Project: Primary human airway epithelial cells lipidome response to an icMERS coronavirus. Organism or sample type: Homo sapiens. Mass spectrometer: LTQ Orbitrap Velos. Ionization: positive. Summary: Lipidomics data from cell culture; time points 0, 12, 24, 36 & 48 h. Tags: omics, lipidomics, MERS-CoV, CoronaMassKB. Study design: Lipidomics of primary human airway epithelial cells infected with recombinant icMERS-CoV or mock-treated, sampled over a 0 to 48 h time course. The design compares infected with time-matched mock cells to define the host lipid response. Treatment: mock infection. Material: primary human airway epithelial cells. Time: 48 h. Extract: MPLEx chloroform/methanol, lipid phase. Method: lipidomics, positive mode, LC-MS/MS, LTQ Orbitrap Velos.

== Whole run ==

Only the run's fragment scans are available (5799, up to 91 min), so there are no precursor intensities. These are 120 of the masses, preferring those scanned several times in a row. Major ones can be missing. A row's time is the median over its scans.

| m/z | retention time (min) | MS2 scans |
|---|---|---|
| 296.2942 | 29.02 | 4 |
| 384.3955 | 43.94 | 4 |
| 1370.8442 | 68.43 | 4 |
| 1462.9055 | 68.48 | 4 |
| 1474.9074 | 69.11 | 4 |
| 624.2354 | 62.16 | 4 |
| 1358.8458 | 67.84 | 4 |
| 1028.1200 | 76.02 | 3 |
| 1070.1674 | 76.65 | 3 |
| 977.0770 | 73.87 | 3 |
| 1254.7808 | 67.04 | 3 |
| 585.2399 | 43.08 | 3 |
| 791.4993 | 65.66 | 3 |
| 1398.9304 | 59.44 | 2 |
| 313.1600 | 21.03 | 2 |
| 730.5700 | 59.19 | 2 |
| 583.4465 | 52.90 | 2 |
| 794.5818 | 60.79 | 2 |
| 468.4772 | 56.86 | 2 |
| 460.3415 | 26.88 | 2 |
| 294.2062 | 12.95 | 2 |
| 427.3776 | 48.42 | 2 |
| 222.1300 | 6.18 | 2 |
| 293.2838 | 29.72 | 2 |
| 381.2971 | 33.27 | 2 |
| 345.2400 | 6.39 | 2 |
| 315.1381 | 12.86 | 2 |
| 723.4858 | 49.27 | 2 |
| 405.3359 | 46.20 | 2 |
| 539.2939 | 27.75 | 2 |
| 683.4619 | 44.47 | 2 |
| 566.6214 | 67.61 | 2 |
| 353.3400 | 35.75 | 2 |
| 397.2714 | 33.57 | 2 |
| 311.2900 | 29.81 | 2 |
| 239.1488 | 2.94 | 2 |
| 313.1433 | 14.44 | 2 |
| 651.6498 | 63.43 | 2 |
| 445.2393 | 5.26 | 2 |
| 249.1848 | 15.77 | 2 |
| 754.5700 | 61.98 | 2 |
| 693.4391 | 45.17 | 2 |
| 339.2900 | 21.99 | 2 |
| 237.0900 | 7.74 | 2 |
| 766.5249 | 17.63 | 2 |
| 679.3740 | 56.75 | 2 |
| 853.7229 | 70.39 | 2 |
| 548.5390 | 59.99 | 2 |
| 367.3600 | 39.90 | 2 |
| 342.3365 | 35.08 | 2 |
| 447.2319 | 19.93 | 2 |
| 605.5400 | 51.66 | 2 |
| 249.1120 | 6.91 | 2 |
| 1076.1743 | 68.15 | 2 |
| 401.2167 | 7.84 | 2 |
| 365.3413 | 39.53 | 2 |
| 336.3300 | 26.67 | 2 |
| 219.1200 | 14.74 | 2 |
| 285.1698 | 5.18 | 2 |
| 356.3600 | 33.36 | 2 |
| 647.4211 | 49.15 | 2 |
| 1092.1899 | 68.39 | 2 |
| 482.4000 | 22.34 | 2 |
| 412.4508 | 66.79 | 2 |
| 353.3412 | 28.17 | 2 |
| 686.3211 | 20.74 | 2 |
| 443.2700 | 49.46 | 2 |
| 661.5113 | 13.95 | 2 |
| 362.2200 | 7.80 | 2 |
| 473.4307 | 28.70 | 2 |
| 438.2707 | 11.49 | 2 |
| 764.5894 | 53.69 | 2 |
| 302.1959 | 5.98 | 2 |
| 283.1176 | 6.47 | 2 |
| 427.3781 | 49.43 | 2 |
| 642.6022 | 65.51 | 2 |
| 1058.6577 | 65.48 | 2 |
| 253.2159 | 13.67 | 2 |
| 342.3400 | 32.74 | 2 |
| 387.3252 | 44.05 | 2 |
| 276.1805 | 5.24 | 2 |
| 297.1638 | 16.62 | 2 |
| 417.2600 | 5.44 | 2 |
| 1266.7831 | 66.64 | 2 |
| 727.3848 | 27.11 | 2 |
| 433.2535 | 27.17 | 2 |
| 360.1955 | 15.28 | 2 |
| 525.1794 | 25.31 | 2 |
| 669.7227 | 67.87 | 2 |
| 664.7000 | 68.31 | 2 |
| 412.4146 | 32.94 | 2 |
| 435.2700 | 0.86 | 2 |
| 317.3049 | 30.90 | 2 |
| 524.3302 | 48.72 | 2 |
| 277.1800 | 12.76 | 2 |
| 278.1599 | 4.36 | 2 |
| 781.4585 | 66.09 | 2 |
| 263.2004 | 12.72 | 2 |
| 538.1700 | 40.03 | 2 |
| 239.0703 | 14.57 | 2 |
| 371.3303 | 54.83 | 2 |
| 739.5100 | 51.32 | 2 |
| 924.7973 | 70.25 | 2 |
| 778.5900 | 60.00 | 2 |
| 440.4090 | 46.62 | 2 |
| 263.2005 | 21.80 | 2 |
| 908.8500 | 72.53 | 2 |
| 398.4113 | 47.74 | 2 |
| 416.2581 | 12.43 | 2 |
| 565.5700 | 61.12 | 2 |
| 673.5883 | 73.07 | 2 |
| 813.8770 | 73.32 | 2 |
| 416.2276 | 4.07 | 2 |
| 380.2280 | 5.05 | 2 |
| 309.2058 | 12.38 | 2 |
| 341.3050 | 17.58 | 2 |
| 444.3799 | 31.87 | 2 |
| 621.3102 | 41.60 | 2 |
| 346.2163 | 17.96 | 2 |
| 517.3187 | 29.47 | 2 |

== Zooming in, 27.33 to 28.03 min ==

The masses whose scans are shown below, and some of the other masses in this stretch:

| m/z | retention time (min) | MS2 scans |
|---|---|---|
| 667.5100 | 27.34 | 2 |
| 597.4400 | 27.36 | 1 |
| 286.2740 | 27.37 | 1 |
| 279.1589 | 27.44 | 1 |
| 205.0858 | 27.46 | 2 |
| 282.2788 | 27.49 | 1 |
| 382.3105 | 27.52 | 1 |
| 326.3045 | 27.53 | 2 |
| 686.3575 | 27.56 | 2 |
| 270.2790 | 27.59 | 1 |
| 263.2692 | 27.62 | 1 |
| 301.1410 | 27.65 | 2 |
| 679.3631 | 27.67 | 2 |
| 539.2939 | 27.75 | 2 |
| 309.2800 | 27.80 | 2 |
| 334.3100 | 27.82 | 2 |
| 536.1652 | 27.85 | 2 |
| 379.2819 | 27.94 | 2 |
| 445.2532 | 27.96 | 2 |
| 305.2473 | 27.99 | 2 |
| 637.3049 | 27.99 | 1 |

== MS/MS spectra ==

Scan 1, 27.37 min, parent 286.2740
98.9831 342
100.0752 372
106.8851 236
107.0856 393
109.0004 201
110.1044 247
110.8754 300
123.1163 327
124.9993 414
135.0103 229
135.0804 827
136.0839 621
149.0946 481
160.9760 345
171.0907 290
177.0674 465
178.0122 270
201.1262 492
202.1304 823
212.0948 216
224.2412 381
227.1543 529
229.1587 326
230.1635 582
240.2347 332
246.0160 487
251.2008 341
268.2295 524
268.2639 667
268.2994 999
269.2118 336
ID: The ion is C17H36NO2+.

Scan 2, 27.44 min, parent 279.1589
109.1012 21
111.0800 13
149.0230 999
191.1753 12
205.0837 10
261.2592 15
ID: C16H23O4+; most likely C16H22O4 as [M+H]+. No structure assigned.
Peak formulas, by exact mass:
  149.0230 C8H5O3+ (C8H18O lost)

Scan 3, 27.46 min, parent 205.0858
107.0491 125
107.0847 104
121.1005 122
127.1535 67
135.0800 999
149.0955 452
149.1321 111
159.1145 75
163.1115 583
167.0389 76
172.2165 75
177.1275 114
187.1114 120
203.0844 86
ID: Ion formula probably C12H13O3+.
Peak formulas, by exact mass:
  149.0955 C10H13O+ (C2O2 lost)
  135.0800 C9H11O+ (C3H2O2 lost)
  121.1005 C9H13+ (C3O3 lost)
  107.0847 C8H11+ (C4H2O3 lost)
  107.0491 C7H7O+ (C5H6O2 lost)

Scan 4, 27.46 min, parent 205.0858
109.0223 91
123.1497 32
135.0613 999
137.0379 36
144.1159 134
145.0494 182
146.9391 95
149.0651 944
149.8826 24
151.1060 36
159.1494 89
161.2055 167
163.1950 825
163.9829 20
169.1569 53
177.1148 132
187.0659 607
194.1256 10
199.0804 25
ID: Ion formula probably C12H13O3+. This scan alone may not settle the call. Some main peaks are unassigned, so the spectrum may be mixed.

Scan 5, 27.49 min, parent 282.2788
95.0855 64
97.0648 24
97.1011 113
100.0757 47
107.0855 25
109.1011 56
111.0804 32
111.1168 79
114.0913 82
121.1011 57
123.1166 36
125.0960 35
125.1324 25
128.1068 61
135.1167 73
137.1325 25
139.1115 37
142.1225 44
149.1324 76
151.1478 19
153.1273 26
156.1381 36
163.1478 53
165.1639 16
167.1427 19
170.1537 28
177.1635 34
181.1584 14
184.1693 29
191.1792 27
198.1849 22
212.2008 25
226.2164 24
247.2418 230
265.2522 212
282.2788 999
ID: FA 18:1 amide, C18H35NO, [M+H]+ (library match). Double-bond position and branching are not determined.
Peak formulas, by exact mass:
  282.2788 C18H36NO+ (precursor)
  265.2522 C18H33O+ (NH3 lost)
  247.2418 C18H31+ (H2O + NH3 lost)
  226.2164 C14H28NO+ (C4H8 lost)
  212.2008 C13H26NO+ (C5H10 lost)
  198.1849 C12H24NO+ (C6H12 lost)
  184.1693 C11H22NO+ (C7H14 lost)
  181.1584 C12H21O+ (C6H15N lost)
  170.1537 C10H20NO+ (C8H16 lost)
  167.1427 C11H19O+ (C7H17N lost)
  165.1639 C12H21+ (C6H15NO lost)
  156.1381 C9H18NO+ (C9H18 lost)
  153.1273 C10H17O+ (C8H19N lost)
  151.1478 C11H19+ (C7H17NO lost)
  149.1324 C11H17+
  142.1225 C8H16NO+ (C10H20 lost)
  139.1115 C9H15O+ (C9H21N lost)
  137.1325 C10H17+ (C8H19NO lost)
  135.1167 C10H15+
  128.1068 C7H14NO+ (C11H22 lost)
  125.1324 C9H17+ (C9H19NO lost)
  125.0960 C8H13O+ (C10H23N lost)
  123.1166 C9H15+ (C9H21NO lost)
  121.1011 C9H13+
  114.0913 C6H12NO+ (C12H24 lost)
  111.1168 C8H15+ (C10H21NO lost)
  111.0804 C7H11O+ (C11H25N lost)
  109.1011 C8H13+ (C10H23NO lost)
  107.0855 C8H11+
  100.0757 C5H10NO+ (C13H26 lost)
  97.1011 C7H13+ (C11H23NO lost)
  97.0648 C6H9O+ (C12H27N lost)
  95.0855 C7H11+ (C11H25NO lost)

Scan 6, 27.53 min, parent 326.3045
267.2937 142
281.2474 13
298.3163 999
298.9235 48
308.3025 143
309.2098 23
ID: The ion is C20H40NO2+. Some main peaks are unassigned, so the spectrum may be mixed.

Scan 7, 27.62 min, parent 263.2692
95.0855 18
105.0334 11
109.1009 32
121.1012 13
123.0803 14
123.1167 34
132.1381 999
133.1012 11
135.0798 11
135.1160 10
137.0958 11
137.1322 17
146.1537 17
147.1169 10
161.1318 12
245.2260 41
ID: Ion formula probably C14H35N2O2+.
Peak formulas, by exact mass:
  132.1381 C7H18NO+ (C7H17NO lost)

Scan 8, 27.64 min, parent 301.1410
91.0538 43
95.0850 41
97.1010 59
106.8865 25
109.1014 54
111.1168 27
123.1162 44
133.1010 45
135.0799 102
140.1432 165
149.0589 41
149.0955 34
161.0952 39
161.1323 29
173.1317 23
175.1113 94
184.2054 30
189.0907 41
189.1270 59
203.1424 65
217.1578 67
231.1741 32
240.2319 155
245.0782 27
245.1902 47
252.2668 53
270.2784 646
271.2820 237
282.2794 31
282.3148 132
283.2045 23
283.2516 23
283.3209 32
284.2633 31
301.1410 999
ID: Ion formula probably C16H22NaO4+. Another ion of the same compound would help confirm this.

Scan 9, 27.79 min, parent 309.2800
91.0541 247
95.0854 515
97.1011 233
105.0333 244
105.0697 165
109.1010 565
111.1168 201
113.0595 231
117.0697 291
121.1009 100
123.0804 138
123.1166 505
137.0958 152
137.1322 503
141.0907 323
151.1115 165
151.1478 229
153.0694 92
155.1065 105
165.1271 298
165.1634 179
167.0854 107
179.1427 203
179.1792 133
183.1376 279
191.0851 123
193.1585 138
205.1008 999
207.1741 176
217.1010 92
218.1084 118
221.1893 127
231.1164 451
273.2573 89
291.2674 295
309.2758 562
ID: Low-mass fragments fit 165.1634 C12H21+, 151.1478 C11H19+, 137.1322 C10H17+, 123.1166 C9H15+, 123.0804 C8H11O+, 121.1009 C9H13+, 111.1168 C8H15+, 109.1010 C8H13+, 105.0697 C8H9+, 97.1011 C7H13+, 95.0854 C7H11+, 91.0541 C7H7+. Often a marker: 91.0541 (benzyl or tropylium); isomers are possible.

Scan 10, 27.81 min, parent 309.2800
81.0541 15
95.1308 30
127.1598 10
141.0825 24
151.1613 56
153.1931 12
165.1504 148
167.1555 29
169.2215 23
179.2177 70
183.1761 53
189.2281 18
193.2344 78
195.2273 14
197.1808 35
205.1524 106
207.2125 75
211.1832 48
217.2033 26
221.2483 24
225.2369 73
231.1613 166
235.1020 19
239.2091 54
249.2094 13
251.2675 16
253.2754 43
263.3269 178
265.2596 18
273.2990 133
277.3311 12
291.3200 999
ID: Ion formula probably C20H37O2+. This scan alone may not settle the call. Some main peaks are unassigned, so the spectrum may be mixed.

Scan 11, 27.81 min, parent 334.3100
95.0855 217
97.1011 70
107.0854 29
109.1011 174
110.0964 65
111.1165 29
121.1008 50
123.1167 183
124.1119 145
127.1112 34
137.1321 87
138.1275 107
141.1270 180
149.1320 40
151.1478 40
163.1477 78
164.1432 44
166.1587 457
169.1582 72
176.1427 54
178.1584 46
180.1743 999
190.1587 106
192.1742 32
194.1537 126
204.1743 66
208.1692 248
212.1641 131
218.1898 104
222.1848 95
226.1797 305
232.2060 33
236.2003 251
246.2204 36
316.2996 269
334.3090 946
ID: The ion is C22H40NO+.
Peak formulas, by exact mass:
  334.3090 C22H40NO+ (precursor)
  316.2996 C22H38N+ (H2O lost)
  236.2003 C15H26NO+ (C7H14 lost)
  222.1848 C14H24NO+ (C8H16 lost)
  218.1898 C15H24N+ (C7H16O lost)
  208.1692 C13H22NO+ (C9H18 lost)
  204.1743 C14H22N+ (C8H18O lost)
  194.1537 C12H20NO+ (C10H20 lost)
  190.1587 C13H20N+ (C9H20O lost)
  180.1743 C12H22N+ (C10H18O lost)
  178.1584 C12H20N+ (C10H20O lost)
  176.1427 C12H18N+ (C10H22O lost)
  169.1582 C11H21O+ (C11H19N lost)
  166.1587 C11H20N+ (C11H20O lost)
  164.1432 C11H18N+ (C11H22O lost)
  163.1477 C12H19+ (C10H21NO lost)
  149.1320 C11H17+ (C11H23NO lost)
  141.1270 C9H17O+ (C13H23N lost)
  138.1275 C9H16N+ (C13H24O lost)
  137.1321 C10H17+ (C12H23NO lost)
  124.1119 C8H14N+
  123.1167 C9H15+
  121.1008 C9H13+
  110.0964 C7H12N+
  109.1011 C8H13+
  97.1011 C7H13+
  95.0855 C7H11+

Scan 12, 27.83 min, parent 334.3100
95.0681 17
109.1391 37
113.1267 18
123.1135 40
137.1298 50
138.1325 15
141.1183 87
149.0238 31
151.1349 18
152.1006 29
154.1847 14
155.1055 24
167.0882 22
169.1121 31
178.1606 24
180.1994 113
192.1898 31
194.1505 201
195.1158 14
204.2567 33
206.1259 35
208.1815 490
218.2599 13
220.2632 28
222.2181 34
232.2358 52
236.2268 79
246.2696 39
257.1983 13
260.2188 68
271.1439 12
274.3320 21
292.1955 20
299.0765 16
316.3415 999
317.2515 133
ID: Ion formula probably C22H40NO+. Some main peaks are unassigned, so the spectrum may be mixed.

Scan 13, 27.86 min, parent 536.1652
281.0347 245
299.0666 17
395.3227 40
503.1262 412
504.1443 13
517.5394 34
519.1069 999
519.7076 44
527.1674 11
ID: Likely siloxane background ion. This scan alone may not settle the call.

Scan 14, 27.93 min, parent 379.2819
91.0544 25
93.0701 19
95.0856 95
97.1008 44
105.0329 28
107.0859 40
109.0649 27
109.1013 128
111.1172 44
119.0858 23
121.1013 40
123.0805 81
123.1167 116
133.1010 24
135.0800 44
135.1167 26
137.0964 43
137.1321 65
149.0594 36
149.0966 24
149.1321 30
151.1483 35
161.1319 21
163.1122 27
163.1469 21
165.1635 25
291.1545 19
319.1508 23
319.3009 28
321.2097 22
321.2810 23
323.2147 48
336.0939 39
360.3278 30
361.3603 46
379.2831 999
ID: Ion formula probably C21H40NaO4+. Another ion of the same compound would help confirm this.
Peak formulas, by exact mass:
  379.2831 C21H40NaO4+ (precursor)
  165.1635 C12H21+
  163.1122 C11H15O+
  161.1319 C12H17+
  151.1483 C11H19+
  149.1321 C11H17+
  149.0966 C10H13O+
  137.1321 C10H17+
  137.0964 C9H13O+
  135.1167 C10H15+
  135.0800 C9H11O+
  133.1010 C10H13+
  123.1167 C9H15+
  123.0805 C8H11O+
  121.1013 C9H13+
  119.0858 C9H11+
  111.1172 C8H15+
  109.1013 C8H13+
  109.0649 C7H9O+
  107.0859 C8H11+
  105.0329 C7H5O+
  97.1008 C7H13+
  95.0856 C7H11+
  93.0701 C7H9+
  91.0544 C7H7+

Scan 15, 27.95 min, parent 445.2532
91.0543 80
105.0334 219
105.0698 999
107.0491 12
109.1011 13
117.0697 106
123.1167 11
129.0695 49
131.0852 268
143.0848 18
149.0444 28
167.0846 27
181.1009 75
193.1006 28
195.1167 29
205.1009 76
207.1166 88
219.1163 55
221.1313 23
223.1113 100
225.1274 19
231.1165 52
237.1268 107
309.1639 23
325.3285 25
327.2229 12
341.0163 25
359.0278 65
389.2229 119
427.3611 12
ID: Low-mass fragments fit 131.0852 C10H11+, 117.0697 C9H9+, 105.0698 C8H9+, 91.0543 C7H7+. Tentative formulas, best first: C21H37N2O8+, score 0.32.

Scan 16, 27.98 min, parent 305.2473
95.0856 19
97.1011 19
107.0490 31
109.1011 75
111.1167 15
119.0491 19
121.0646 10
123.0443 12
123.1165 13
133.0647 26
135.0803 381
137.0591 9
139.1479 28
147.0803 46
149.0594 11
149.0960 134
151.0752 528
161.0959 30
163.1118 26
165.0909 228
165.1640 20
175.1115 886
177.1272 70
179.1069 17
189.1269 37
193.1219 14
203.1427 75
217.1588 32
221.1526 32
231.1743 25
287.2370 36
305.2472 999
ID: The ion is C20H33O2+.
Peak formulas, by exact mass:
  305.2472 C20H33O2+ (precursor)
  287.2370 C20H31O+ (H2O lost)
  203.1427 C14H19O+ (C6H14O lost)
  189.1269 C13H17O+ (C7H16O lost)
  177.1272 C12H17O+ (C8H16O lost)
  175.1115 C12H15O+ (C8H18O lost)
  165.0909 C10H13O2+ (C10H20 lost)
  151.0752 C9H11O2+ (C11H22 lost)
  149.0960 C10H13O+ (C10H20O lost)
  147.0803 C10H11O+ (C10H22O lost)
  135.0803 C9H11O+ (C11H22O lost)
  109.1011 C8H13+ (C12H20O2 lost)

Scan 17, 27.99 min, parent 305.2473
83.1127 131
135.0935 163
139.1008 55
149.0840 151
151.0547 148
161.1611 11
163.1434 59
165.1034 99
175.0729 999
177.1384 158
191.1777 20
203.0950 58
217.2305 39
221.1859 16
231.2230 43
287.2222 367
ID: The ion is C20H33O2+. This scan alone may not settle the call. Some main peaks are unassigned, so the spectrum may be mixed.

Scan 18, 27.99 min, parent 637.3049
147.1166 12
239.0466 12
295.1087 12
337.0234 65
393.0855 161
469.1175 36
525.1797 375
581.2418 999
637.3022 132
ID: Neutral losses: C4H8 to 581.2418. Tentative formulas, best first: C29H49O15+, score 0.82. The first would be C29H48O15 as [M+H]+. If C29H49O15+: fragments: 581.2418 C25H41O15+, 525.1797 C21H33O15+, 393.0855 C11H21O15+.

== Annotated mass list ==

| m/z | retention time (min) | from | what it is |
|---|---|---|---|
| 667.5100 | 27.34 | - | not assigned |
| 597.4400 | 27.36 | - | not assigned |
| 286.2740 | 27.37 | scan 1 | probably C17H36NO2+ |
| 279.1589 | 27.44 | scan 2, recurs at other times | probably C16H22O4 [M+H]+ (perhaps background, or a peak's tail) |
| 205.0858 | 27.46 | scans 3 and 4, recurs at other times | tentatively C12H13O3+ (perhaps background, or a peak's tail) |
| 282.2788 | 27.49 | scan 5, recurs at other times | putatively FA 18:1 amide, C18H35NO [M+H]+, usually a lab contaminant (perhaps background, or a peak's tail) |
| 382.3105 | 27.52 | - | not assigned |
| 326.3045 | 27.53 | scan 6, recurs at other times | probably C20H40NO2+ (the spectrum may be mixed) (perhaps background, or a peak's tail) |
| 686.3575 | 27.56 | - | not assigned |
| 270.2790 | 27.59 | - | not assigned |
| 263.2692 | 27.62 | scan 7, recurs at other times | tentatively C14H35N2O2+ (perhaps background, or a peak's tail) |
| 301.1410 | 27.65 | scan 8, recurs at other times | tentatively C16H22NaO4+ (perhaps background, or a peak's tail) |
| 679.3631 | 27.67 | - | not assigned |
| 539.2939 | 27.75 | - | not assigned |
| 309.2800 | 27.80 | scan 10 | tentatively C20H37O2+ (the spectrum may be mixed) |
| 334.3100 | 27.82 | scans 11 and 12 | C22H40NO+ |
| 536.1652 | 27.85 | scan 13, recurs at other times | probably a siloxane background ion (perhaps background, or a peak's tail) |
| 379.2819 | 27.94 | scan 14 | tentatively C21H40NaO4+ |
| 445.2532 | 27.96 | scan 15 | not assigned |
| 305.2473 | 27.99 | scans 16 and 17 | C20H33O2+ |
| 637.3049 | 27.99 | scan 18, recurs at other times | not assigned (perhaps background, or a peak's tail) |